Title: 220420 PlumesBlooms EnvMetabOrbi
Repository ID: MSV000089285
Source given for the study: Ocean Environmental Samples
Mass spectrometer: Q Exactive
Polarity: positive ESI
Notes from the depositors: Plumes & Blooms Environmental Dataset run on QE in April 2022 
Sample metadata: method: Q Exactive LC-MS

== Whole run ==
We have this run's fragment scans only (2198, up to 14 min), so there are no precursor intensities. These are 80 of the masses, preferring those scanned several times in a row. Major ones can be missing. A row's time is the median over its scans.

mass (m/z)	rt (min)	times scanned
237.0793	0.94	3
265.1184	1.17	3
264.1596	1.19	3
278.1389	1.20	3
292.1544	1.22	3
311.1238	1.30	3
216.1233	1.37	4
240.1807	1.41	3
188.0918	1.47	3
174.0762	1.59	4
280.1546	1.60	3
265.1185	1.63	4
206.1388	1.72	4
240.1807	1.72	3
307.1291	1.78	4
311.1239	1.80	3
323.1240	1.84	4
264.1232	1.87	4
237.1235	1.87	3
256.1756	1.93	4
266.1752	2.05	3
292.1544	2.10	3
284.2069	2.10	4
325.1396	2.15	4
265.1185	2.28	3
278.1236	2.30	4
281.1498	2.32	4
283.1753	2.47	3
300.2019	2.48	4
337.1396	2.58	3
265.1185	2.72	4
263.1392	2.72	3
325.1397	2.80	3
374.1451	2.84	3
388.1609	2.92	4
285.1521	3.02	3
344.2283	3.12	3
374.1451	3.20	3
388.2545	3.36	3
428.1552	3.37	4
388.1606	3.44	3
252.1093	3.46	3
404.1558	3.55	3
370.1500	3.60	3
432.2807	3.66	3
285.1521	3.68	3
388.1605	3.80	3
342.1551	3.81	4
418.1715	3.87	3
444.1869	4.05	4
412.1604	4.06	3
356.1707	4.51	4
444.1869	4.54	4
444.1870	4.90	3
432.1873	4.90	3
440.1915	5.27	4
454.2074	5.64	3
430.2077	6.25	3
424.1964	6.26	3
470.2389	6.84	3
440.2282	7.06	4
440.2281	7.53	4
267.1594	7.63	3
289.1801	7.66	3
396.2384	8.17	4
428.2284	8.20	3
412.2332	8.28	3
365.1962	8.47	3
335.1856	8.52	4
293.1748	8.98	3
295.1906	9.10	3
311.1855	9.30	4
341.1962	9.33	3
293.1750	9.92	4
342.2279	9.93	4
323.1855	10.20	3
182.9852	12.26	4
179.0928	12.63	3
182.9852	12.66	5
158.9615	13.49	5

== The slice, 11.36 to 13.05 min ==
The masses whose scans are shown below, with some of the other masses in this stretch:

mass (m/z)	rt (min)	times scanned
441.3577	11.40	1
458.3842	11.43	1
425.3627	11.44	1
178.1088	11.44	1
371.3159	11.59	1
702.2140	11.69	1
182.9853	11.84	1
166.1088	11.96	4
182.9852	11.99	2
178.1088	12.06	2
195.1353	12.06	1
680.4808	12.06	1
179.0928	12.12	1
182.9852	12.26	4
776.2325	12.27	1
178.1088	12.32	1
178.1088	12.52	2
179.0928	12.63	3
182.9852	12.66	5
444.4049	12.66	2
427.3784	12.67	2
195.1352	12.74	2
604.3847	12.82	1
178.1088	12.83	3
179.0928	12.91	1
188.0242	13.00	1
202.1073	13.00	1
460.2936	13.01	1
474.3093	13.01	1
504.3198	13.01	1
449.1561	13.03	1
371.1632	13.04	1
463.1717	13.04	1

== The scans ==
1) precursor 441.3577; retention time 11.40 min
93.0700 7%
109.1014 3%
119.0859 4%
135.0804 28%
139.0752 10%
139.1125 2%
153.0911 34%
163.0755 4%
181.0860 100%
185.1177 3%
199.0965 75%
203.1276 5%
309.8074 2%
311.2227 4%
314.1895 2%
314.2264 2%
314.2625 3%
Ion C26H49O5+, likely [M+H]+ of C26H48O5; structure open. Confidence 0.88.
Peak assignments: 93.0700 C7H9+; 119.0859 C9H11+; 135.0804 C9H11O+; 139.0752 C8H11O2+; 153.0911 C9H13O2+; 163.0755 C10H11O2+; 181.0860 C10H13O3+; 199.0965 C10H15O4+; 203.1276 C10H19O4+; 311.2227 C18H31O4+

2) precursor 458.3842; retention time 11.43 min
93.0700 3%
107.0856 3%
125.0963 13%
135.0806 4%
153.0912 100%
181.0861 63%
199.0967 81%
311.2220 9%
Appears at about the same time as scan 1, and together they fit one molecule, C26H48O5, as [M+H]+ there and [M+NH4]+ here. So this ion is probably C26H52NO5+.
Peak assignments: 125.0963 C8H13O+; 135.0806 C9H11O+; 153.0912 C9H13O2+; 181.0861 C10H13O3+; 199.0967 C10H15O4+

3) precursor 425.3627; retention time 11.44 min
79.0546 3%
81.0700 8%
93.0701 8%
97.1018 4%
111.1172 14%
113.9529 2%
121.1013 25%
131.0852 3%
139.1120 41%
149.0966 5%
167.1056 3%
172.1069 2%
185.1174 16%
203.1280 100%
Ion C26H49O4+, likely [M+H]+ of C26H48O4; structure open. Confidence 0.88.
Peak assignments: 81.0700 C6H9+; 93.0701 C7H9+; 111.1172 C8H15+; 121.1013 C9H13+; 139.1120 C9H15O+; 149.0966 C10H13O+; 185.1174 C10H17O3+; 203.1280 C10H19O4+

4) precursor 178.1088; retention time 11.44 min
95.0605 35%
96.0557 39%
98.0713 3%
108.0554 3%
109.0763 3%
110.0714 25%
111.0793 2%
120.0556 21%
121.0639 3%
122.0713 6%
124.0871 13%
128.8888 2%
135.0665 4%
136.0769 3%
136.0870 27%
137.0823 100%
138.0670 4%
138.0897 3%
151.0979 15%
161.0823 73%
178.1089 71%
Composition C8H12N5+; not identified further. Confidence 1.00.
Peak assignments: 95.0605 C5H7N2+; 96.0557 C4H6N3+; 110.0714 C5H8N3+; 120.0556 C6H6N3+; 122.0713 C6H8N3+; 124.0871 C6H10N3+; 136.0870 C7H10N3+; 137.0823 C6H9N4+; 151.0979 C7H11N4+; 161.0823 C8H9N4+; 178.1089 precursor

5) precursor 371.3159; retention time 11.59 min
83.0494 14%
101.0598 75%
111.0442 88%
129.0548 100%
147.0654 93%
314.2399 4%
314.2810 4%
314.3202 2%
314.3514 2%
[M+H]+ of C22H42O4. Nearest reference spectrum Di(2-ethylhexyl) adipate, CCCCC(CC)COC(=O)CCCCC(=O)OCC(CC)CCCC; the fit is partial, so an isomer is as likely.
Peak assignments: 83.0494 C5H7O+; 101.0598 C5H9O2+; 111.0442 C6H7O2+; 129.0548 C6H9O3+; 147.0654 C6H11O4+

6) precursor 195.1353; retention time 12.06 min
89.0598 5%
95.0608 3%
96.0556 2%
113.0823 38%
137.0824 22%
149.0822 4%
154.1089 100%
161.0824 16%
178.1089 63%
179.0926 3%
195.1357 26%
Composition C8H15N6+; not identified further. Confidence 0.99.
Peak assignments: 113.0823 C4H9N4+; 137.0824 C6H9N4+; 154.1089 C6H12N5+; 178.1089 C8H12N5+; 195.1357 precursor

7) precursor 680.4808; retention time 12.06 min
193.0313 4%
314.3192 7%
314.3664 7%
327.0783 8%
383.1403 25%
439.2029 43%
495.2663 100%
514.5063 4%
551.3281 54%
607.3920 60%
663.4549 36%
Likely Tris(2,4-di-tert-butylphenyl)phosphate, CC(C)(C)c1ccc(OP(=O)(Oc2ccc(C(C)(C)C)cc2C(C)(C)C)Oc2ccc(C(C)(C)C)cc2C(C)(C)C)c(C(C)(C)C)c1 (C42H63O4P, [M+NH4]+). Confidence 0.84.
Peak assignments: 327.0783 C18H16O4P+; 383.1403 C22H24O4P+; 439.2029 C26H32O4P+; 495.2663 C30H40O4P+; 551.3281 C34H48O4P+; 607.3920 C38H56O4P+; 663.4549 C42H64O4P+
Chance of each structure for C42H63O4P [M+NH4]+: Tris(2,4-di-tert-butylphenyl)phosphate, CC(C)(C)c1ccc(OP(=O)(Oc2ccc(C(C)(C)C)cc2C(C)(C)C)Oc2ccc(C(C)(C)C)cc2C(C)(C)C)c(C(C)(C)C)c1 0.84; not listed 0.16

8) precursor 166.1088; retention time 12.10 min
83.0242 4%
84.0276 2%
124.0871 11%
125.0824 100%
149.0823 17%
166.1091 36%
Composition C7H12N5+; not identified further. Confidence 1.00.
Peak assignments: 124.0871 C6H10N3+; 125.0824 C5H9N4+; 149.0823 C7H9N4+; 166.1091 precursor

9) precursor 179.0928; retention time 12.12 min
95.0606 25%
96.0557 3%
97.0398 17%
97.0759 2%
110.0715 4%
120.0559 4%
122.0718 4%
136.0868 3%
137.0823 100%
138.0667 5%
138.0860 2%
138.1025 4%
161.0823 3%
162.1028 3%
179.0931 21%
Composition C8H11N4O+; not identified further. Confidence 0.96.
Peak assignments: 95.0606 C5H7N2+; 97.0398 C4H5N2O+; 122.0718 C6H8N3+; 137.0823 C6H9N4+; 138.0667 C6H8N3O+; 179.0931 precursor

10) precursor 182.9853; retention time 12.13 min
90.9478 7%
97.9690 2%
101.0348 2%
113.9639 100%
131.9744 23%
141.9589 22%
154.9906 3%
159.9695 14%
Likely inorganic or metal-containing ion. Confidence 0.80.

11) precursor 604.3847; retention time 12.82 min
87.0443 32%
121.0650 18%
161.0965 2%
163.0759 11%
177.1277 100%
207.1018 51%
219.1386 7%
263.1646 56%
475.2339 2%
Likely Cc1cc(CCC(=O)OCCOCCOCCOC(=O)CCc2cc(C)c(O)c(C(C)(C)C)c2)cc(C(C)(C)C)c1O (C34H50O8, [M+NH4]+). Confidence 0.85.
Peak assignments: 87.0443 C4H7O2+; 121.0650 C8H9O+; 163.0759 C10H11O2+; 177.1277 C12H17O+ (piece *Cc1cc(C)c(O)c(C(C)(C)C)c1); 207.1018 C12H15O3+; 219.1386 C14H19O2+ (piece *C(=O)CCc1cc(C)c(O)c(C(C)(C)C)c1); 263.1646 C16H23O3+ (piece *CCOC(=O)CCc1cc(C)c(O)c(C(C)(C)C)c1)
Chance of each structure for C34H50O8 [M+NH4]+: Cc1cc(CCC(=O)OCCOCCOCCOC(=O)CCc2cc(C)c(O)c(C(C)(C)C)c2)cc(C(C)(C)C)c1O 0.85; not listed 0.15

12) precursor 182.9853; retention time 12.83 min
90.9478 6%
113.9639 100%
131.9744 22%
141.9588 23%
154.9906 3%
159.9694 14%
Likely inorganic or metal-containing ion. Confidence 0.80.

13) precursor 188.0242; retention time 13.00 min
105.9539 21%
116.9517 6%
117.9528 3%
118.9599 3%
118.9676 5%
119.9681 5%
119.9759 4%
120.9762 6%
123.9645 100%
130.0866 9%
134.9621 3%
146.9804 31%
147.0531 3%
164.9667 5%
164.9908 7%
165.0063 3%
Likely iron adduct ion: FeC5H12N2O2+. This scan alone may not settle the call. Confidence 0.79.

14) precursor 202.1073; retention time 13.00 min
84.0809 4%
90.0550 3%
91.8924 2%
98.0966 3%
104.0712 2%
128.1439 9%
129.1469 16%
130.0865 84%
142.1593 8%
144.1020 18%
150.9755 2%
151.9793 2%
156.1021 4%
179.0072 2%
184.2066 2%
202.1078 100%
Ion C9H16NO4+, likely [M+H]+ of C9H15NO4; structure open. Confidence 0.78.
Peak assignments: 84.0809 C5H10N+; 130.0865 C6H12NO2+; 144.1020 C7H14NO2+; 156.1021 C8H14NO2+; 202.1078 precursor

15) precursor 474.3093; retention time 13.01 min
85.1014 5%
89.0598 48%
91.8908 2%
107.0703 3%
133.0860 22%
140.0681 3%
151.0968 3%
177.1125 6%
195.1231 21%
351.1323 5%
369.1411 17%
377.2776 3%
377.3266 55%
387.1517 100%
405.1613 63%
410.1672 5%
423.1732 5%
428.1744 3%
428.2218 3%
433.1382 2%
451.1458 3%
Small ions: 89.0598 C4H9O2+, 85.1014 C6H13+. Often a marker: 89.0598 (polyethylene glycol unit); isomers are possible. No formula scored well. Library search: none.

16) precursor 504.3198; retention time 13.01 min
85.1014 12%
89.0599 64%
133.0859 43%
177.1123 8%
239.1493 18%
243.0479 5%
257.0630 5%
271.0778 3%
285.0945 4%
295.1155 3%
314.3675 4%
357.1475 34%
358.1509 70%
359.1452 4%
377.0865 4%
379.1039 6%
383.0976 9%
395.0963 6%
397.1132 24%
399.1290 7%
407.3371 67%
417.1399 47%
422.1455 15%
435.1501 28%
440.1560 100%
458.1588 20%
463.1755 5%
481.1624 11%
Ion C22H50NO9S+, likely [M+NH4]+ of C22H46O9S; structure open. Much of the strong signal is not assigned to this ion.

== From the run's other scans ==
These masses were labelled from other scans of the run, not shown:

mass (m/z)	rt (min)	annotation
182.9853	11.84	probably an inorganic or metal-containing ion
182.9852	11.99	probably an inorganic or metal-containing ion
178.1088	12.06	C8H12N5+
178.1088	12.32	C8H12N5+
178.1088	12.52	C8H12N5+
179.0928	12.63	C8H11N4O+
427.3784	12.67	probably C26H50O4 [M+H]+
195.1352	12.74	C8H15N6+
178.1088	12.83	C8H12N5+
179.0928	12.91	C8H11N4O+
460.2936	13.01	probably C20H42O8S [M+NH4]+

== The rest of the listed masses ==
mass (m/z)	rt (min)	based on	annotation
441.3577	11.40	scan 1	probably C26H48O5 [M+H]+
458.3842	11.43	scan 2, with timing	probably [M+NH4]+ of the molecule that gives 441.3577 (C26H48O5)
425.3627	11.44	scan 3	probably C26H48O4 [M+H]+
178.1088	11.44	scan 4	C8H12N5+
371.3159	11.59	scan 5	tentatively Di(2-ethylhexyl) adipate or an isomer, C22H42O4 [M+H]+, usually a lab contaminant
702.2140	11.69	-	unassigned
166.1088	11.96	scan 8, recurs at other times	C7H12N5+ (perhaps background, or a peak's tail)
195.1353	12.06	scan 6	C8H15N6+
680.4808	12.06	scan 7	likely Tris(2,4-di-tert-butylphenyl)phosphate, C42H63O4P [M+NH4]+, usually a lab contaminant
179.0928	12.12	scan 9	C8H11N4O+
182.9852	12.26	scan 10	probably an inorganic or metal-containing ion
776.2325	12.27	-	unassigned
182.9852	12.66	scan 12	probably an inorganic or metal-containing ion
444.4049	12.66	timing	probably [M+NH4]+ of the molecule that gives 427.3784 (C26H50O4)
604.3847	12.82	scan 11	likely Cc1cc(CCC(=O)OCCOCCOCCOC(=O)CCc2cc(C)c(O)c(C(C)(C)C)c2)cc(C(C)(C)C)c1O, C34H50O8 [M+NH4]+, usually a lab contaminant
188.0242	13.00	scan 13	probably an iron adduct ion
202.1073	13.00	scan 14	probably C9H15NO4 [M+H]+
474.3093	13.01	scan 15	unassigned
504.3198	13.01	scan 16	probably C22H46O9S [M+NH4]+ (the spectrum may be mixed)
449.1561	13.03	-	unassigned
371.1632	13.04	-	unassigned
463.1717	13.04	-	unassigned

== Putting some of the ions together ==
- At 11.40 min, 2 masses probably come from one molecule, C26H48O5: 441.3577 [M+H]+ and 458.3842 [M+NH4]+.
- At 12.67 min, 2 masses probably come from one molecule, C26H50O4: 427.3784 [M+H]+ and 444.4049 [M+NH4]+.